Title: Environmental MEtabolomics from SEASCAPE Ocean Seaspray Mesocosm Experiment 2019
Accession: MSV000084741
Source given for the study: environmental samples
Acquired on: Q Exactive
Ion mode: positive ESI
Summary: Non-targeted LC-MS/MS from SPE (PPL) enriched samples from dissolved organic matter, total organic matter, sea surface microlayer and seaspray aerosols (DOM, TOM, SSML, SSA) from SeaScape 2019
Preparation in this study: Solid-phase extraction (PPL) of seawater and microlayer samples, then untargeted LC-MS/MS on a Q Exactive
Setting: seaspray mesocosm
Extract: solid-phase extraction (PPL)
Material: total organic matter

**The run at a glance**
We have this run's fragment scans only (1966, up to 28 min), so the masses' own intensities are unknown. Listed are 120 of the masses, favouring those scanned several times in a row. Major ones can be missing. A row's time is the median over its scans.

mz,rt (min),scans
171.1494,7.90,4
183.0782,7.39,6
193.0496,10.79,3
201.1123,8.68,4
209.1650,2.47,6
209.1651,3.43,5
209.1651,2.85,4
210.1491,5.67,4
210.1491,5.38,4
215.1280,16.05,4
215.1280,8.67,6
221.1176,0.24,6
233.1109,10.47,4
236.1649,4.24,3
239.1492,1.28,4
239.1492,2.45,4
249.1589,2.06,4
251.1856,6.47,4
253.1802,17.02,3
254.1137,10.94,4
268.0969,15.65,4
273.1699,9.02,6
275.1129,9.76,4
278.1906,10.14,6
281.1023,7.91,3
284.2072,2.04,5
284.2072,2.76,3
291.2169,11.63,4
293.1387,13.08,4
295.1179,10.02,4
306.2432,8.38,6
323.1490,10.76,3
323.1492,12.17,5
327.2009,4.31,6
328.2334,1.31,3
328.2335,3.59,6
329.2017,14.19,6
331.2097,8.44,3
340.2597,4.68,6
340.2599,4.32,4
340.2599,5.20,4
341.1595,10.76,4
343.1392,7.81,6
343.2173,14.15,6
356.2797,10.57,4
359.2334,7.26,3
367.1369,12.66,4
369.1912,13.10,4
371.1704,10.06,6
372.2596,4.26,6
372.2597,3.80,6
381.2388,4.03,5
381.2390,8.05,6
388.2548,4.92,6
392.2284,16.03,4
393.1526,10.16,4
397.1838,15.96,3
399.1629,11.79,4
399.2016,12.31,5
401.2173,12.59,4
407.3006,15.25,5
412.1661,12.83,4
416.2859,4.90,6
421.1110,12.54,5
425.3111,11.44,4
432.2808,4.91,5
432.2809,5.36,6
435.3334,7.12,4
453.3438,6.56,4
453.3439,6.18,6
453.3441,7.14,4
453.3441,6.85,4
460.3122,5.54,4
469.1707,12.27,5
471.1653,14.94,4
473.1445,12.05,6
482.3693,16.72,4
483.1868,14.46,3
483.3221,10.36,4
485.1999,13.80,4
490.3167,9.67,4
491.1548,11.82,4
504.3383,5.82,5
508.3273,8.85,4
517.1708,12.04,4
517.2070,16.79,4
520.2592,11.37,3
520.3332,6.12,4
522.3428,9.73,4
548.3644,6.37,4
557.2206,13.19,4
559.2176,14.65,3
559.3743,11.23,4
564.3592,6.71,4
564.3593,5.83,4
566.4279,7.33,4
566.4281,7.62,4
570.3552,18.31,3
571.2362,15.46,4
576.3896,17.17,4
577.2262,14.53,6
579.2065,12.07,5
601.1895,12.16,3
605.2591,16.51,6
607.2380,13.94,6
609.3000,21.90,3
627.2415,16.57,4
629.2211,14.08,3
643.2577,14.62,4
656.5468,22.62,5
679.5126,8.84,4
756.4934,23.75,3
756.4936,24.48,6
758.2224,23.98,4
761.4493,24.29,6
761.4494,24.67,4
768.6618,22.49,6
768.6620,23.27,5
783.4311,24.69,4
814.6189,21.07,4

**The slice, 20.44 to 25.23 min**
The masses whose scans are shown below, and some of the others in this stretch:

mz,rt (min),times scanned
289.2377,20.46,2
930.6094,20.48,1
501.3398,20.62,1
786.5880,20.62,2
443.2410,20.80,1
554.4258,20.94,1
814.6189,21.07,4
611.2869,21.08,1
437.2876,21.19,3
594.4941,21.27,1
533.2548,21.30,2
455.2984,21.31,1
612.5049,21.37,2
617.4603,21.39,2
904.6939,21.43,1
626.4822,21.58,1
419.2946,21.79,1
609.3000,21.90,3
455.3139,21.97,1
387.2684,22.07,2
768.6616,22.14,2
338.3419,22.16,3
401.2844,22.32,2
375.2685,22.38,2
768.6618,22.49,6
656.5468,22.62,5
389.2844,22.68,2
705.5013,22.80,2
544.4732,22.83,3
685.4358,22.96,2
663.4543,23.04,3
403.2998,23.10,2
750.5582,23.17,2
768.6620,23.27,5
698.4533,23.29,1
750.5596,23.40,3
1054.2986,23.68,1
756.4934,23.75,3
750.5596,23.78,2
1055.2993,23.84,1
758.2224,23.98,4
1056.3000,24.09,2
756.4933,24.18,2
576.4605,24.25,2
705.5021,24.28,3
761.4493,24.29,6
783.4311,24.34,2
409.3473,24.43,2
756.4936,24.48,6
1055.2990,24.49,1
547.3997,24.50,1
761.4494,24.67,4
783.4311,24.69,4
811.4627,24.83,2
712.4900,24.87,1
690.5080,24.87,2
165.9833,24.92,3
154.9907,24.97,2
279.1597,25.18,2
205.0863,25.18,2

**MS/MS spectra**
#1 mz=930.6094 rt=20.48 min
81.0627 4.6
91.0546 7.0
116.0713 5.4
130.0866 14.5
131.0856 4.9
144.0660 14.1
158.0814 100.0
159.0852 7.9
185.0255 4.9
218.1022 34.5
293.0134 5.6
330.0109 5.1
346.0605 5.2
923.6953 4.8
Small ions: 158.0814 C7H12NO3+, 144.0660 C6H10NO3+, 130.0866 C6H12NO2+, 91.0546 C7H7+. No confident formula. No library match.

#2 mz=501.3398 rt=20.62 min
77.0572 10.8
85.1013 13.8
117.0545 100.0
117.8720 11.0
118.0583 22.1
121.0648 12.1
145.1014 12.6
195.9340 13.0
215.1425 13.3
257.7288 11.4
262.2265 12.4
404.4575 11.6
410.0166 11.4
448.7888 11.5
[M+Na]+ of C25H50O8; a weak lead is CCCCCCCCCCCCOCCOCCOCCOCCOCCOCC(=O)OC or something close to it. Class: Carboxylic acids and derivatives. This ion alone may not settle the call.
Peaks: 85.1013: C6H13+; 117.0545: C5H9O3+; 121.0648: C8H9O+; 145.1014: C11H13+; 215.1425: C15H19O+

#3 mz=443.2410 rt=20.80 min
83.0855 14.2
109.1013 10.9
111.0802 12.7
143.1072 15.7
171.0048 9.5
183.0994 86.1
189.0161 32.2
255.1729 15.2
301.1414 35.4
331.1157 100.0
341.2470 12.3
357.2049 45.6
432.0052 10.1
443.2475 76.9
Small ions: 143.1072 C8H15O2+, 111.0802 C7H11O+, 109.1013 C8H13+, 83.0855 C6H11+. Candidate ion formulas, none certain: C24H36NaO6+ 0.21. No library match.

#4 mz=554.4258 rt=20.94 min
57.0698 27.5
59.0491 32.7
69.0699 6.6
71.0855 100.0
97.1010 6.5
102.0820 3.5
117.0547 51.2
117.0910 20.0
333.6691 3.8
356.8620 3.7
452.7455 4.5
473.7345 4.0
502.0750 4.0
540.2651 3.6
Candidate ion formulas, none certain: C28H60NO9+ 0.55. If right, neutral C28H56O9, [M+NH4]+. Under C28H60NO9+: fragment formulas: 117.0910 C6H13O2+, 117.0547 C5H9O3+, 97.1010 C7H13+, 71.0855 C5H11+, 69.0699 C5H9+, 59.0491 C3H7O+, 57.0698 C4H9+. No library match.

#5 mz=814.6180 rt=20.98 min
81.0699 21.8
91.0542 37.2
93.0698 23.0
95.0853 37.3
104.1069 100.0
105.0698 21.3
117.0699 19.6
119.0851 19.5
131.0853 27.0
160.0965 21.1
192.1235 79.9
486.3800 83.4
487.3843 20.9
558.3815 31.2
Small ions: 160.0965 C7H14NO3+, 131.0853 C10H11+, 117.0699 C9H9+, 105.0698 C8H9+, 104.1069 C5H14NO+, 95.0853 C7H11+, 93.0698 C7H9+, 91.0542 C7H7+, 81.0699 C6H9+. No confident formula. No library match.

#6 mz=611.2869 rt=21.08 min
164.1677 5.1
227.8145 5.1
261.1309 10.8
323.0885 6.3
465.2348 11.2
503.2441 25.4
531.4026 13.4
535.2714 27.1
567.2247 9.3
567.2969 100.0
Ion formula probably C35H39N4O6+. Class: Tetrapyrroles and derivatives.
Peaks: 535.2714: C33H35N4O3+; 567.2247: C32H31N4O6+; 567.2969: C34H39N4O4+
Structure candidates for C35H38N4O6 [M+H]+, most likely first: CCC1c2cc3[nH]c4c(c3C)C(=O)C(C(=O)O)c4c3nc(cc4[nH]c(cc(n2)C1C)c(C(C)=O)c4C)C(C)C3CCC(=O)OC 0.33; C=Cc1c(C)c2cc3nc(c(CC(=O)OC)c4nc(cc5[nH]c(cc1[nH]2)c(C)c5CC)C(C)=C4C(=O)O)C(CCC(=O)O)C3C 0.10; CCc1c(C)c2[nH]c1=Cc1[nH]c3c(c1C)C(=O)C(C(=O)OC)C3=C1NC(=Cc3[nH]c(c(C=O)c3C)C=2)C(C)C1CCC(=O)OC 0.05; CCC1c2cc3[nH]c4c(c3C)C(=O)C(C(=O)OC)c4c3nc(cc4[nH]c(cc(n2)C1C)c(C(C)=O)c4C)C(C)C3CCC(=O)O 0.05; none of these 0.47

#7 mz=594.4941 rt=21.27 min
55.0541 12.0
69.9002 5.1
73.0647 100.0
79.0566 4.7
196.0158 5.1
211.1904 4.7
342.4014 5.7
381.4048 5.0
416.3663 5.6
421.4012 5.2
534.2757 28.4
Ion formula probably C32H68NO8+. This ion alone may not settle the call.
Peaks: 55.0541: C4H7+; 73.0647: C4H9O+

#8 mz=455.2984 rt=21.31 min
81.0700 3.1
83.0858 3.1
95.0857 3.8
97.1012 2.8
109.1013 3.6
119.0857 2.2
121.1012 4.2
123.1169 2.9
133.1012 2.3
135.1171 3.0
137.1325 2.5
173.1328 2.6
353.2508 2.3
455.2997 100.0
Ion formula probably C23H44NaO7+. This ion alone may not settle the call.
Peaks: 81.0700: C6H9+; 83.0858: C6H11+; 95.0857: C7H11+; 97.1012: C7H13+; 109.1013: C8H13+; 119.0857: C9H11+; 121.1012: C9H13+; 123.1169: C9H15+; 133.1012: C10H13+; 135.1171: C10H15+; 137.1325: C10H17+; 173.1328: C13H17+; 455.2997: precursor

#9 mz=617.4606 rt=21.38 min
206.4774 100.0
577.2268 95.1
Ion formula C32H66NaO9+; adduct and structure open. This ion alone may not settle the call.

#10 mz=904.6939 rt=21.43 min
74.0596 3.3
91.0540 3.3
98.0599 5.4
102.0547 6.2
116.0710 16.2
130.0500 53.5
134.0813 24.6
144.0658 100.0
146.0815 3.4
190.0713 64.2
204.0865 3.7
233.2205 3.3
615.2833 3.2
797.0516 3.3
Small ions: 144.0658 C6H10NO3+, 134.0813 C5H12NO3+, 130.0500 C5H8NO3+, 116.0710 C5H10NO2+, 102.0547 C4H8NO2+, 98.0599 C5H8NO+. No confident formula. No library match.

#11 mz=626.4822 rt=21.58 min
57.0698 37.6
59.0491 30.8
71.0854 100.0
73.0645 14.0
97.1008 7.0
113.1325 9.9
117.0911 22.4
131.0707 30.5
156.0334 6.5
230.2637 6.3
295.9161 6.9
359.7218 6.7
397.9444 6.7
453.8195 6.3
Ion C32H68NO10+, likely [M+NH4]+ of C32H64O10; structure open.
Peaks: 57.0698: C4H9+; 59.0491: C3H7O+; 71.0854: C5H11+; 73.0645: C4H9O+; 97.1008: C7H13+; 113.1325: C8H17+; 117.0911: C6H13O2+; 131.0707: C6H11O3+

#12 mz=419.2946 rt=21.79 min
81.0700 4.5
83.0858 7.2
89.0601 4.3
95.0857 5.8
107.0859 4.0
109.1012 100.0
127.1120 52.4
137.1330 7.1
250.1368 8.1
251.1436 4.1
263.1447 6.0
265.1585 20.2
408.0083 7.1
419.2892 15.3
Candidate ion formulas, none certain: C29H39O2+ 0.80. Under C29H39O2+: assigned product ions: 265.1585 C19H21O+, 251.1436 C18H19O+, 137.1330 C10H17+, 127.1120 C8H15O+, 109.1012 C8H13+, 95.0857 C7H11+, 83.0858 C6H11+, 81.0700 C6H9+. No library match.

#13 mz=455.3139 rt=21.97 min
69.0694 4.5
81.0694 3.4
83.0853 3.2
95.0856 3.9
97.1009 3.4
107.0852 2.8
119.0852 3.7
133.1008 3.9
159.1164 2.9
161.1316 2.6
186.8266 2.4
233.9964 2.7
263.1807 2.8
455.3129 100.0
Ion formula probably C27H44NaO4+.
Peaks: 69.0694: C5H9+; 81.0694: C6H9+; 83.0853: C6H11+; 95.0856: C7H11+; 97.1009: C7H13+; 107.0852: C8H11+; 119.0852: C9H11+; 133.1008: C10H13+; 159.1164: C12H15+; 161.1316: C12H17+; 455.3129: precursor

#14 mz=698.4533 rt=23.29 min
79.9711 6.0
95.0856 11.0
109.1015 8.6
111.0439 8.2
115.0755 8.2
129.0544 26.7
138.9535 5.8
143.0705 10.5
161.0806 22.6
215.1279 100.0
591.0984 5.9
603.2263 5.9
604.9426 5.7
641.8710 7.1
Small ions: 143.0705 C7H11O3+, 129.0544 C6H9O3+, 115.0755 C6H11O2+, 111.0439 C6H7O2+, 109.1015 C8H13+, 95.0856 C7H11+. Candidate ion formulas, none certain: C43H60N3O5+ 0.13. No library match.

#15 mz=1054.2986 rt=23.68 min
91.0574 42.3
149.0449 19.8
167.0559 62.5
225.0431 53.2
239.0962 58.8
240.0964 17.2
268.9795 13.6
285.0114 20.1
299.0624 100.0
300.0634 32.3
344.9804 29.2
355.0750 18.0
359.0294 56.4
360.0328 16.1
Likely siloxane background ion.

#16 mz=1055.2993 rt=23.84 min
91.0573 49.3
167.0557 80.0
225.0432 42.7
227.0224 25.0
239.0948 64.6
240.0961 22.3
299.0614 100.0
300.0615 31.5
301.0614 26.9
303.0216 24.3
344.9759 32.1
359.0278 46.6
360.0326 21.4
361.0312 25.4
Likely siloxane background ion.

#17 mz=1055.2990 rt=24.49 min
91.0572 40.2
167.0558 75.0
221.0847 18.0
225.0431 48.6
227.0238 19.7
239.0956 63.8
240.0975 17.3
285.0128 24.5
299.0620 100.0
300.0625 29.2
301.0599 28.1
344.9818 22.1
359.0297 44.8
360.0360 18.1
Likely siloxane background ion.

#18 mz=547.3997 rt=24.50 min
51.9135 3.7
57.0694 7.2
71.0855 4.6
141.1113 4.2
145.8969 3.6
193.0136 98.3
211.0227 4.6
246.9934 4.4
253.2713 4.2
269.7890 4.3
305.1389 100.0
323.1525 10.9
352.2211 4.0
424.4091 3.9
Ion C33H55O6+, likely [M+H]+ of C33H54O6; structure open. Class: Benzene and substituted derivatives.
Peaks: 57.0694: C4H9+; 71.0855: C5H11+; 193.0136: C9H5O5+; 305.1389: C17H21O5+

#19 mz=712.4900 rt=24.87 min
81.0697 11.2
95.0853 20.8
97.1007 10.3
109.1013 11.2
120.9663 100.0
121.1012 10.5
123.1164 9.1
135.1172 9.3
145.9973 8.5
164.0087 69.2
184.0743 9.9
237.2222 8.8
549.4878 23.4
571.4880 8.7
Ion formula C37H72NNaO8P+; adduct and structure open. Class: Glycerophospholipids.
Peaks: 81.0697: C6H9+; 95.0853: C7H11+; 97.1007: C7H13+; 109.1013: C8H13+; 121.1012: C9H13+; 123.1164: C9H15+; 135.1172: C10H15+; 145.9973: C2H6NNaO3P+; 164.0087: C2H8NNaO4P+; 237.2222: C16H29O+; 549.4878: C35H65O4+

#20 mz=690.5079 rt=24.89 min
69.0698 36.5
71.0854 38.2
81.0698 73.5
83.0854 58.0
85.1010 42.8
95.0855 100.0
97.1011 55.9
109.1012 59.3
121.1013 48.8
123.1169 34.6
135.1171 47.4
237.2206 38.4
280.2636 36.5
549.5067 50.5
Lipid PE 32:1 (C37H72NO8P, [M+H]+); chains and positions are not fixed.
Peaks: 69.0698: C5H9+; 71.0854: C5H11+; 81.0698: C6H9+; 83.0854: C6H11+; 85.1010: C6H13+; 95.0855: C7H11+; 97.1011: C7H13+; 109.1012: C8H13+; 121.1013: C9H13+; 123.1169: C9H15+; 135.1171: C10H15+; 237.2206: C16H29O+; 280.2636: C18H34NO+

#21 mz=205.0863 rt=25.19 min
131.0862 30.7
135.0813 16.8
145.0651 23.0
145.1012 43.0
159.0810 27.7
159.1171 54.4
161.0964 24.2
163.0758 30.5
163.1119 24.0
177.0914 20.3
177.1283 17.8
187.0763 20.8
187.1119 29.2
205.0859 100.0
Ion formula C12H13O3+; adduct and structure open.
Peaks: 131.0862: C10H11+; 135.0813: C9H11O+; 145.0651: C10H9O+; 159.0810: C11H11O+; 161.0964: C11H13O+; 163.0758: C10H11O2+; 177.0914: C11H13O2+; 187.0763: C12H11O2+; 205.0859: precursor

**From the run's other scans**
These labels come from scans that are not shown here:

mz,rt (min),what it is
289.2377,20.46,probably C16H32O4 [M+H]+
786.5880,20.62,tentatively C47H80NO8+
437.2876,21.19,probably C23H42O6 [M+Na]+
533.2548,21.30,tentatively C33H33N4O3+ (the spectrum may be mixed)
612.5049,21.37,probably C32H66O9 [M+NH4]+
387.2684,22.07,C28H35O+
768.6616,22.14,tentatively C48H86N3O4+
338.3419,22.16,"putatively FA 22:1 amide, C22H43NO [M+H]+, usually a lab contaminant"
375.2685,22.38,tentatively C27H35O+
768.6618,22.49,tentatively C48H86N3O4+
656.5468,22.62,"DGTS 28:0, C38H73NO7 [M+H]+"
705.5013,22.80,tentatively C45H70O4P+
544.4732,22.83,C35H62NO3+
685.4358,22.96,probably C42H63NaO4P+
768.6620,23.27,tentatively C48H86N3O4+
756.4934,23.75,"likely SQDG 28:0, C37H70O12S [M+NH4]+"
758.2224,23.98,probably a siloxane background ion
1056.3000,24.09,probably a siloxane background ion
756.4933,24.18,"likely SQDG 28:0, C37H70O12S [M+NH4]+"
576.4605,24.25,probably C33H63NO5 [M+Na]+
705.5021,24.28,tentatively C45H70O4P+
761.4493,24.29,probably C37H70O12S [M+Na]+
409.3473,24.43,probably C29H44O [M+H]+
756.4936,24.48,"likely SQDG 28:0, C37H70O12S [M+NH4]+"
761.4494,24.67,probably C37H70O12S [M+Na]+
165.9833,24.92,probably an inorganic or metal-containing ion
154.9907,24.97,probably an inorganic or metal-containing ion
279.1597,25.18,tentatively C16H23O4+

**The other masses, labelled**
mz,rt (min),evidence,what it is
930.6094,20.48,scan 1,unlabelled
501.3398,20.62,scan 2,"tentatively CCCCCCCCCCCCOCCOCCOCCOCCOCCOCC(=O)OC or an isomer, C25H50O8 [M+Na]+, usually a lab contaminant"
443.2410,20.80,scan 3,unlabelled
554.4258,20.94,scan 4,unlabelled
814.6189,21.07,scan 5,unlabelled
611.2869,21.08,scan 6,tentatively C35H39N4O6+
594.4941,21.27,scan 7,tentatively C32H68NO8+
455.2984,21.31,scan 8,tentatively C23H44NaO7+
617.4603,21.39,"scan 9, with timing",probably [M+Na]+ of the molecule that gives 612.5049 (C32H66O9)
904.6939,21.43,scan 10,unlabelled
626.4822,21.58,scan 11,probably C32H64O10 [M+NH4]+
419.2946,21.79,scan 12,unlabelled
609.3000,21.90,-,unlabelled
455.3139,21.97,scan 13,tentatively C27H44NaO4+
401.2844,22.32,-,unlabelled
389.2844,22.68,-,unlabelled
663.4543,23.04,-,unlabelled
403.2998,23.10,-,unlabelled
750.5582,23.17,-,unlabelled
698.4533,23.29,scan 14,unlabelled
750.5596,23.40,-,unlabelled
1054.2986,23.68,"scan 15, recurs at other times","probably a siloxane background ion (perhaps background, or a peak's tail)"
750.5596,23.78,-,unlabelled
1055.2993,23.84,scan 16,probably a siloxane background ion
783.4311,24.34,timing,probably [M+2Na-H]+ of the molecule that gives 761.4493 (C37H70O12S)
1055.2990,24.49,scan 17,probably a siloxane background ion
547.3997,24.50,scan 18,probably C33H54O6 [M+H]+
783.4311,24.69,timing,probably [M+2Na-H]+ of the molecule that gives 761.4494 (C37H70O12S)
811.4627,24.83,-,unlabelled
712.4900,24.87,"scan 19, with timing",probably [M+Na]+ of the molecule that gives 690.5080 (PE 32:1)
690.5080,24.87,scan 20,"PE 32:1, C37H72NO8P [M+H]+"
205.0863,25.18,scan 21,C12H13O3+

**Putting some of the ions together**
- At 21.37 min, 2 masses probably come from one molecule, C32H66O9: 612.5049 [M+NH4]+ and 617.4603 [M+Na]+.
- At 24.29 min, 2 masses probably come from one molecule, C37H70O12S: 761.4493 [M+Na]+ and 783.4311 [M+2Na-H]+.
- At 24.67 min, 2 masses probably come from one molecule, C37H70O12S: 761.4494 [M+Na]+ and 783.4311 [M+2Na-H]+.
- At 24.87 min, 2 masses probably come from one molecule, PE 32:1 (C37H72NO8P): 690.5080 [M+H]+ and 712.4900 [M+Na]+.